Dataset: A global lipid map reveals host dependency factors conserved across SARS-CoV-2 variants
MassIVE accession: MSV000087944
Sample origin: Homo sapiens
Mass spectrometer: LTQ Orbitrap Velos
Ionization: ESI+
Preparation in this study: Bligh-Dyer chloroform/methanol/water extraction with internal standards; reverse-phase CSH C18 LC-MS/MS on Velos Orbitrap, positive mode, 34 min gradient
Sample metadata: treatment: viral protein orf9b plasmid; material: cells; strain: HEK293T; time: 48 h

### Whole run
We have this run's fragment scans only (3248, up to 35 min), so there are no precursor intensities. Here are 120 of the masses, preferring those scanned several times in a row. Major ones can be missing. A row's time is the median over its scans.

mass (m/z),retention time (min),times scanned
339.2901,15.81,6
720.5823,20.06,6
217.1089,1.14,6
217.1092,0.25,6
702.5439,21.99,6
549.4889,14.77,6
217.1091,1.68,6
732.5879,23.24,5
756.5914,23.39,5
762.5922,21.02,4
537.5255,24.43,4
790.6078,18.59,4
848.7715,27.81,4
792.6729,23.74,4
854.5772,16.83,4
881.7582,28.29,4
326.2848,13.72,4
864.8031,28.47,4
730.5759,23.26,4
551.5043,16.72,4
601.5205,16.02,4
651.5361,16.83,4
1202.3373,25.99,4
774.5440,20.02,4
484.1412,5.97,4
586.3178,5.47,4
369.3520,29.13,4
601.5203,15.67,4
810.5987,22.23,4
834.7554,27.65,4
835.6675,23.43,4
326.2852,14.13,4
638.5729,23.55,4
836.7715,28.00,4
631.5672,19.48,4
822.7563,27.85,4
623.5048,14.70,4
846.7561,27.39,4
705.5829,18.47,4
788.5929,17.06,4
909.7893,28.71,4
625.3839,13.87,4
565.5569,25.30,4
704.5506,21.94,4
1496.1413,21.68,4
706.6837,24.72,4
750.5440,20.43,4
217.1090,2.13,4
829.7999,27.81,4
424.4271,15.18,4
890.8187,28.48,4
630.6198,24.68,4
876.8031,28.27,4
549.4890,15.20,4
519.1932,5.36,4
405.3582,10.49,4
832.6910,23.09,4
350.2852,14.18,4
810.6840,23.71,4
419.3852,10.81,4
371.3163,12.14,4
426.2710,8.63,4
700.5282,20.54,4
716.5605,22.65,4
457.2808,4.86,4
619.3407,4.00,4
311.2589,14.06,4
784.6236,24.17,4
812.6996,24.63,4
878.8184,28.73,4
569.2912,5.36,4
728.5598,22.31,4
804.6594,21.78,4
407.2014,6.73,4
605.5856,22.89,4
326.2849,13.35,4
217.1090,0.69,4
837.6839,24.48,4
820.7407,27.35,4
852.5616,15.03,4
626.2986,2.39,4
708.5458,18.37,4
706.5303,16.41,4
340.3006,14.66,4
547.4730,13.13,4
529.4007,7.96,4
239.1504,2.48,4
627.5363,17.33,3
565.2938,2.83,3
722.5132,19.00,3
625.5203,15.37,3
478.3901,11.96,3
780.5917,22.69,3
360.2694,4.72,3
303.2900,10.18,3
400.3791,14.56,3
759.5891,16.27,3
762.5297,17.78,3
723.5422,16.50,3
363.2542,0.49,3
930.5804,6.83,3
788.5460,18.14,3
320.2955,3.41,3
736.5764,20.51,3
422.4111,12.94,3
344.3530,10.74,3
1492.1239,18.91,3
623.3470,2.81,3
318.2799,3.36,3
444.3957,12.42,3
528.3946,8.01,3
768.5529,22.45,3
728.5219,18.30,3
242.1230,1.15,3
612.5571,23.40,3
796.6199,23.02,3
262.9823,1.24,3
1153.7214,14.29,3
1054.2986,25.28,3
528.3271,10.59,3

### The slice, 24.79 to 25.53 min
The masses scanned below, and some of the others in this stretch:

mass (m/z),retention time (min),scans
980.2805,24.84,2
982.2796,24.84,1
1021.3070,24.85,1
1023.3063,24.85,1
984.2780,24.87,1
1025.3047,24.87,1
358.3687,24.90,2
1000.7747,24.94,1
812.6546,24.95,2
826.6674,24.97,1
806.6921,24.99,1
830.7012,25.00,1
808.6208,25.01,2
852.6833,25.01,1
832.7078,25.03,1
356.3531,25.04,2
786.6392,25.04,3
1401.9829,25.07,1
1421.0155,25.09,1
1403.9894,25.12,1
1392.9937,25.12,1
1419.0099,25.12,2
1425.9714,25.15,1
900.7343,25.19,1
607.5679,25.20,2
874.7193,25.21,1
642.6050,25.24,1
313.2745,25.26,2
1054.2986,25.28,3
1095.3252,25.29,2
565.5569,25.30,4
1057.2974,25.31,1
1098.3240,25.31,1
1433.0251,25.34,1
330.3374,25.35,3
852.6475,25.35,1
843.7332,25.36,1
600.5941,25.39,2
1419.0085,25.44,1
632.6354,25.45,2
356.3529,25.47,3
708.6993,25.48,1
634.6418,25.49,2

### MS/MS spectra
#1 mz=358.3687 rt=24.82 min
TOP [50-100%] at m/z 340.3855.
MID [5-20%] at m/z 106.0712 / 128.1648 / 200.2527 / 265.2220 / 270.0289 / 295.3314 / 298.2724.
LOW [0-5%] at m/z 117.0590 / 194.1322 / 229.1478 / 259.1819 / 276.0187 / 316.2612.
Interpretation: Ion formula C22H48NO2+; adduct and structure open. This scan alone may not settle the call.

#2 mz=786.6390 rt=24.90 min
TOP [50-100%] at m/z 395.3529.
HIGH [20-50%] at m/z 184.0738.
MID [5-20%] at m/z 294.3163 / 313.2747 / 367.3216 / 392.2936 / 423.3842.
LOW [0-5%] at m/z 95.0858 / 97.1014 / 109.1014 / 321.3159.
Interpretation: A weak lead: PE O-40:2, C45H88NO7P, [M+H]+.
Peak assignments:
m/z 423.3842 C27H51O3+
m/z 395.3529 C25H47O3+
m/z 392.2936 C20H43NO4P+
m/z 367.3216 C23H43O3+
m/z 321.3159 C22H41O+
m/z 313.2747 C19H37O3+
m/z 294.3163 C20H40N+
m/z 184.0738 C5H15NO4P+
m/z 95.0858 C7H11+

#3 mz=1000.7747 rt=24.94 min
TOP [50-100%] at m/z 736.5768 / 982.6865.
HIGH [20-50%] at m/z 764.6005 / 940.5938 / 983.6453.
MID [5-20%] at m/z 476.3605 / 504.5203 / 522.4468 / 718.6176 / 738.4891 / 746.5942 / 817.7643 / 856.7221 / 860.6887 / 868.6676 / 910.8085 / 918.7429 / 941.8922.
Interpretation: Best ion formula, uncertain: C60H107NO8P+. This scan alone may not settle the call.

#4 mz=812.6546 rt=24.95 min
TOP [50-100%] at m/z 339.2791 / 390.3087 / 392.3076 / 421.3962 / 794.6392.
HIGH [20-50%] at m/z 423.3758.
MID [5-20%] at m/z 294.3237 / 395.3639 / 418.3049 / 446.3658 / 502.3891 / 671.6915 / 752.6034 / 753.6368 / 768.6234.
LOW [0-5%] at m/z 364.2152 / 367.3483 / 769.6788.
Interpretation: Ion formula C47H91NO7P+; adduct and structure open. This scan alone may not settle the call.

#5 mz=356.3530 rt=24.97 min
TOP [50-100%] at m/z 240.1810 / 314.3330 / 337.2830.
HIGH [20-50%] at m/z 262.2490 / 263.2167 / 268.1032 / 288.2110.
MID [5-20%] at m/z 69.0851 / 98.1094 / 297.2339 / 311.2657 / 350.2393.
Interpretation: Best ion formula, uncertain: C22H46NO2+.

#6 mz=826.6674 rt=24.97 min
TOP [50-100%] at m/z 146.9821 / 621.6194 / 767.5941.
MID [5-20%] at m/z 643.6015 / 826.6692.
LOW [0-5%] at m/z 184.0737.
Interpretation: C46H94NNaO7P+; most likely C46H94NO7P as [M+Na]+. No structure assigned.
Peak assignments:
m/z 826.6692 C46H94NNaO7P+ (precursor)
m/z 767.5941 C43H85NaO7P+ (C3H9N lost)
m/z 621.6194 C41H81O3+
m/z 146.9821 C2H5NaO4P+

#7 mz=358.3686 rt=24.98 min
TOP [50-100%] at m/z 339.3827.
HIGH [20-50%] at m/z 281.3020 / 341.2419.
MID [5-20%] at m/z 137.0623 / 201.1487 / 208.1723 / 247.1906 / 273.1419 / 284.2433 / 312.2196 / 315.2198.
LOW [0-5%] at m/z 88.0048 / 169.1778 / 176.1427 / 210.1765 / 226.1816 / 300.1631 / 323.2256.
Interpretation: Best ion formula, uncertain: C22H48NO2+.

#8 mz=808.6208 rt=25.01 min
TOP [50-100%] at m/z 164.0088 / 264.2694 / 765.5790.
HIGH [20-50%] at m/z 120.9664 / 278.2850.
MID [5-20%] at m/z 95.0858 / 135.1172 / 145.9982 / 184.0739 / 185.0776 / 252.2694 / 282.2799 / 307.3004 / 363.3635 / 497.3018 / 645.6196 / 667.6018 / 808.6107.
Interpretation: Appears at about the same time as scan 2, and together they fit one molecule, C45H88NO7P, as [M+H]+ there and [M+Na]+ here. Going by this scan only: Best ion formula, uncertain: C47H87NO7P+. This scan alone may not settle the call.
Peak assignments:
m/z 765.5790 C45H82O7P+ (C2H5N lost)
m/z 667.6018 C45H79O3+
m/z 645.6196 C43H81O3+
m/z 363.3635 C25H47O+
m/z 307.3004 C21H39O+
m/z 282.2799 C18H36NO+
m/z 278.2850 C19H36N+
m/z 264.2694 C18H34N+
m/z 252.2694 C17H34N+
m/z 184.0739 C5H15NO4P+
m/z 135.1172 C10H15+
m/z 95.0858 C7H11+

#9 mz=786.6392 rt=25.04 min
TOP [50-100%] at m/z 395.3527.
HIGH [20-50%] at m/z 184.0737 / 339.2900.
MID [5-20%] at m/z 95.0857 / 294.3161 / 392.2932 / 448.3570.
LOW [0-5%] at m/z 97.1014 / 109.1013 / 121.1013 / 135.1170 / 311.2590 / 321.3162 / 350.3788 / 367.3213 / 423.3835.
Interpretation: A weak lead: PE O-40:2, C45H88NO7P, [M+H]+.
Peak assignments:
m/z 448.3570 C24H51NO4P+
m/z 423.3835 C27H51O3+
m/z 395.3527 C25H47O3+
m/z 392.2932 C20H43NO4P+
m/z 367.3213 C23H43O3+
m/z 350.3788 C24H48N+
m/z 339.2900 C21H39O3+
m/z 294.3161 C20H40N+
m/z 184.0737 C5H15NO4P+
m/z 135.1170 C10H15+
m/z 109.1013 C8H13+
m/z 97.1014 C7H13+
m/z 95.0857 C7H11+

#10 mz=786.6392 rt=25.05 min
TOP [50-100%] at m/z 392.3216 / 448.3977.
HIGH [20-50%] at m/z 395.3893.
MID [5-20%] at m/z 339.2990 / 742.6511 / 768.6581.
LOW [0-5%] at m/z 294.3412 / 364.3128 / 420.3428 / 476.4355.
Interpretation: Best ion formula, uncertain: C45H89NO7P+. This scan alone may not settle the call.
Peak assignments:
m/z 742.6511 C44H89NO5P+ (CO2 lost)
m/z 395.3893 C26H51O2+

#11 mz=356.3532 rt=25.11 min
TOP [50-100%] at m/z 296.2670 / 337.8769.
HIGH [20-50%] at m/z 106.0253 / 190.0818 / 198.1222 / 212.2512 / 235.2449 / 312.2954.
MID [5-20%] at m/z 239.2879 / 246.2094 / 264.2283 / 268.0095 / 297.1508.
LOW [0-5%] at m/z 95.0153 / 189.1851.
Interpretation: Best ion formula, uncertain: C22H46NO2+. Some main peaks are unassigned, so the spectrum may be mixed.

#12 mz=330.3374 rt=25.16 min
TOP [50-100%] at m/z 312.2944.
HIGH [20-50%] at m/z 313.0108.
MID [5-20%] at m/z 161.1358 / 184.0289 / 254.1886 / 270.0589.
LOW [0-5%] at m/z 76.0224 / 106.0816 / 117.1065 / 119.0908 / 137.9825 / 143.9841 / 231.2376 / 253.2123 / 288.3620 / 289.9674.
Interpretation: Best ion formula, uncertain: C20H44NO2+. Some main peaks are unassigned, so the spectrum may be mixed.

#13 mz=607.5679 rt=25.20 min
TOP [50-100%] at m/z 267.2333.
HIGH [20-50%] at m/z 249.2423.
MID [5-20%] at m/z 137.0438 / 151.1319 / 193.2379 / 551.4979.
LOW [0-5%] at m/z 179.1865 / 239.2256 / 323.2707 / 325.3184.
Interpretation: Ion formula C39H75O4+; adduct and structure open. This scan alone may not settle the call.
Peak assignments:
m/z 267.2333 C17H31O2+

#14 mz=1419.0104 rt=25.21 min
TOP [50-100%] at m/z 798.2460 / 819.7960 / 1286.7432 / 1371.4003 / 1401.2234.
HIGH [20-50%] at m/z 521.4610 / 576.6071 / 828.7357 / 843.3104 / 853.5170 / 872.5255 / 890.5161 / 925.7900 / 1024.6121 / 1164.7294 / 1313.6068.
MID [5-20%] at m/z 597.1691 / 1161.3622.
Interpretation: Best ion formula, uncertain: C77H146NO17P2+. This scan alone may not settle the call. Some main peaks are unassigned, so the spectrum may be mixed.

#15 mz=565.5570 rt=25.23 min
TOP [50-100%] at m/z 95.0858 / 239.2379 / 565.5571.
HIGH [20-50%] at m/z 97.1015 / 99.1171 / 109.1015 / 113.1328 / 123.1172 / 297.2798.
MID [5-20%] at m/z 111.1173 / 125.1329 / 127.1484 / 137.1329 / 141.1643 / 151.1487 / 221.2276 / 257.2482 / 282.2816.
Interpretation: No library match. Candidate ion formulas, none certain: C37H73O3+, score 0.89. Top candidate: [M+H]+ of C37H72O3. Under C37H73O3+: peaks explained: 297.2798 C19H37O2+, 257.2482 C16H33O2+, 239.2379 C16H31O+, 221.2276 C16H29+, 151.1487 C11H19+, 141.1643 C10H21+, 137.1329 C10H17+, 127.1484 C9H19+, 125.1329 C9H17+, 123.1172 C9H15+, 113.1328 C8H17+, 111.1173 C8H15+, 109.1015 C8H13+, 99.1171 C7H15+, 97.1015 C7H13+, 95.0858 C7H11+.

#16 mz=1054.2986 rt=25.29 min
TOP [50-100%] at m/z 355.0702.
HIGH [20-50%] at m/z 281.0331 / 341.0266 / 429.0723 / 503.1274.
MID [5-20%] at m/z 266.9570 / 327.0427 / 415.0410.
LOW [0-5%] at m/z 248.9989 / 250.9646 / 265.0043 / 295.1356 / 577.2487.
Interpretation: Likely siloxane background ion.

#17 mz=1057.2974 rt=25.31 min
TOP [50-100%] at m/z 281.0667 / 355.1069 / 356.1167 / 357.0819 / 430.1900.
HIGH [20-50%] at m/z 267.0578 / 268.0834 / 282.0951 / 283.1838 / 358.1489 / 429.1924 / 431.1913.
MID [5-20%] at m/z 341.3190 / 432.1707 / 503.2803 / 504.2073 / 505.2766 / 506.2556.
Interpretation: Likely siloxane background ion. This scan alone may not settle the call.

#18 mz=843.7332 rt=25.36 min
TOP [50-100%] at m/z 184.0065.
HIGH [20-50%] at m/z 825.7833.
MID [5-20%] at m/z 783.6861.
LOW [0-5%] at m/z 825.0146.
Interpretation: Best ion formula, uncertain: C49H100N2O6P+. This scan alone may not settle the call.

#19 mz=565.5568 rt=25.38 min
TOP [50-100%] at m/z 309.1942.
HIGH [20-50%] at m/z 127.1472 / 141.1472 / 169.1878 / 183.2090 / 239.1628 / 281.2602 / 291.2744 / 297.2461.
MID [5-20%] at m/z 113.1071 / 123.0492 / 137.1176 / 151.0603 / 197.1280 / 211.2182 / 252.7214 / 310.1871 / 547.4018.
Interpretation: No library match. No formula scored well. Fragments with one fitting formula: 151.0603 C5H11O5+, 113.1071 C6H13N2+.

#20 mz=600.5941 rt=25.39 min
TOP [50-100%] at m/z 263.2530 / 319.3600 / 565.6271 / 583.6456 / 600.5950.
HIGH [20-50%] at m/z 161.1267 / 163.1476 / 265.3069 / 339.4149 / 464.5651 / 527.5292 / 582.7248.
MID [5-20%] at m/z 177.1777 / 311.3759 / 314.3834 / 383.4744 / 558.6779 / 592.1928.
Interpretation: Best ion formula, uncertain: C37H78NO4+. This scan alone may not settle the call. Some main peaks are unassigned, so the spectrum may be mixed.

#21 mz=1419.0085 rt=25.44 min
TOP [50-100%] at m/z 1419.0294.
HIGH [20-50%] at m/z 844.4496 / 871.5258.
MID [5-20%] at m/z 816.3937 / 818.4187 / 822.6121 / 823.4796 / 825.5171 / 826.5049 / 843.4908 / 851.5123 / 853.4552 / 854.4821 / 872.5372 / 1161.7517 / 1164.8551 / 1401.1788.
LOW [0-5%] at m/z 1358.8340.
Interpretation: Best ion formula, uncertain: C77H146NO17P2+. This scan alone may not settle the call.

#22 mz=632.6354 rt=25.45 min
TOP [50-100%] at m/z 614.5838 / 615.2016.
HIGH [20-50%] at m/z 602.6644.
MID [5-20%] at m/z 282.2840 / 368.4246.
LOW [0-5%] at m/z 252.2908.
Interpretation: Ion formula C42H82NO2+; adduct and structure open. This scan alone may not settle the call. Some main peaks are unassigned, so the spectrum may be mixed.

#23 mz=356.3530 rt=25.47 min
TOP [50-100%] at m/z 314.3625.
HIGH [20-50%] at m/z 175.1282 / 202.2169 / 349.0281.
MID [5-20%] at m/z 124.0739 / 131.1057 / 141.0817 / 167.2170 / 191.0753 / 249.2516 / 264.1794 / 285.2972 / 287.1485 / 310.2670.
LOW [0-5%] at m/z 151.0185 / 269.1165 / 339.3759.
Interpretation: Ion formula C22H46NO2+; adduct and structure open. Some main peaks are unassigned, so the spectrum may be mixed.

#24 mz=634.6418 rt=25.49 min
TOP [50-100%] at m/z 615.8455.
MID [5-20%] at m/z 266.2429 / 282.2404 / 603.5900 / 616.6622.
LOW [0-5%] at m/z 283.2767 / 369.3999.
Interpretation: Best ion formula, uncertain: C42H82NO2+. What was isolated is the M+2 isotope of that ion.

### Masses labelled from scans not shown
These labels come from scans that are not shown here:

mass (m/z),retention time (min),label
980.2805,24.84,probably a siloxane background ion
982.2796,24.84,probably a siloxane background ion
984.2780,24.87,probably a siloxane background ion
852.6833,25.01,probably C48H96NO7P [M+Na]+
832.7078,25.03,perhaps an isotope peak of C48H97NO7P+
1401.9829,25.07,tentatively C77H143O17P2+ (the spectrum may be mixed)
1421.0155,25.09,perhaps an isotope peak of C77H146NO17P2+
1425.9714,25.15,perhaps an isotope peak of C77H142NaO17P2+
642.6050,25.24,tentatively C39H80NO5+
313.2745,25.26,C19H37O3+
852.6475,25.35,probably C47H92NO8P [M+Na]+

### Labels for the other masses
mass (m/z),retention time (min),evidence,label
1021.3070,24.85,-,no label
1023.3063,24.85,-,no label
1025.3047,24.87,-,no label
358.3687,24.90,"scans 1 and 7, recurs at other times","probably C22H48NO2+ (perhaps background, or a peak's tail)"
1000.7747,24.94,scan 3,tentatively C60H107NO8P+
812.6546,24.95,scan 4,probably C47H91NO7P+
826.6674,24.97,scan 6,probably C46H94NO7P [M+Na]+
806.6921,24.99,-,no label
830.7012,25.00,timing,probably [M+H]+ of the molecule that gives 852.6833 (C48H96NO7P)
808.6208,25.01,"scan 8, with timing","tentatively C47H87NO7P+, though it may just be [M+Na]+ of the molecule that gives 786.6392 (tentatively PE O-40:2)"
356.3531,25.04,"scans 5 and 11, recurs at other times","tentatively C22H46NO2+ (perhaps background, or a peak's tail)"
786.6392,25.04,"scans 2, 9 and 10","tentatively PE O-40:2, C45H88NO7P [M+H]+"
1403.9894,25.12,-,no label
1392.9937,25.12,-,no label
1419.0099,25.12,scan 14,tentatively C77H146NO17P2+ (the spectrum may be mixed)
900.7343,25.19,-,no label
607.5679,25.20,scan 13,probably C39H75O4+
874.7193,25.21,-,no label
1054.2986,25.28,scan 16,probably a siloxane background ion
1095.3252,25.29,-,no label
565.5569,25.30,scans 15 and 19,no label
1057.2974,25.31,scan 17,probably a siloxane background ion
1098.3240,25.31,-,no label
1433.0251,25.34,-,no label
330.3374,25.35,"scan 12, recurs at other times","tentatively C20H44NO2+ (the spectrum may be mixed) (perhaps background, or a peak's tail)"
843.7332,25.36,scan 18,tentatively C49H100N2O6P+
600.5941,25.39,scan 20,tentatively C37H78NO4+ (the spectrum may be mixed)
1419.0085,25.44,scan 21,tentatively C77H146NO17P2+
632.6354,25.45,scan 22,probably C42H82NO2+ (the spectrum may be mixed)
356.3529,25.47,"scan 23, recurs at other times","probably C22H46NO2+ (the spectrum may be mixed) (perhaps background, or a peak's tail)"
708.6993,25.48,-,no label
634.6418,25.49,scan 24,perhaps an isotope peak of C42H82NO2+

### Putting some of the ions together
- At 25.01 min, 2 masses probably come from one molecule, C48H96NO7P: 852.6833 [M+Na]+ and 830.7012 [M+H]+.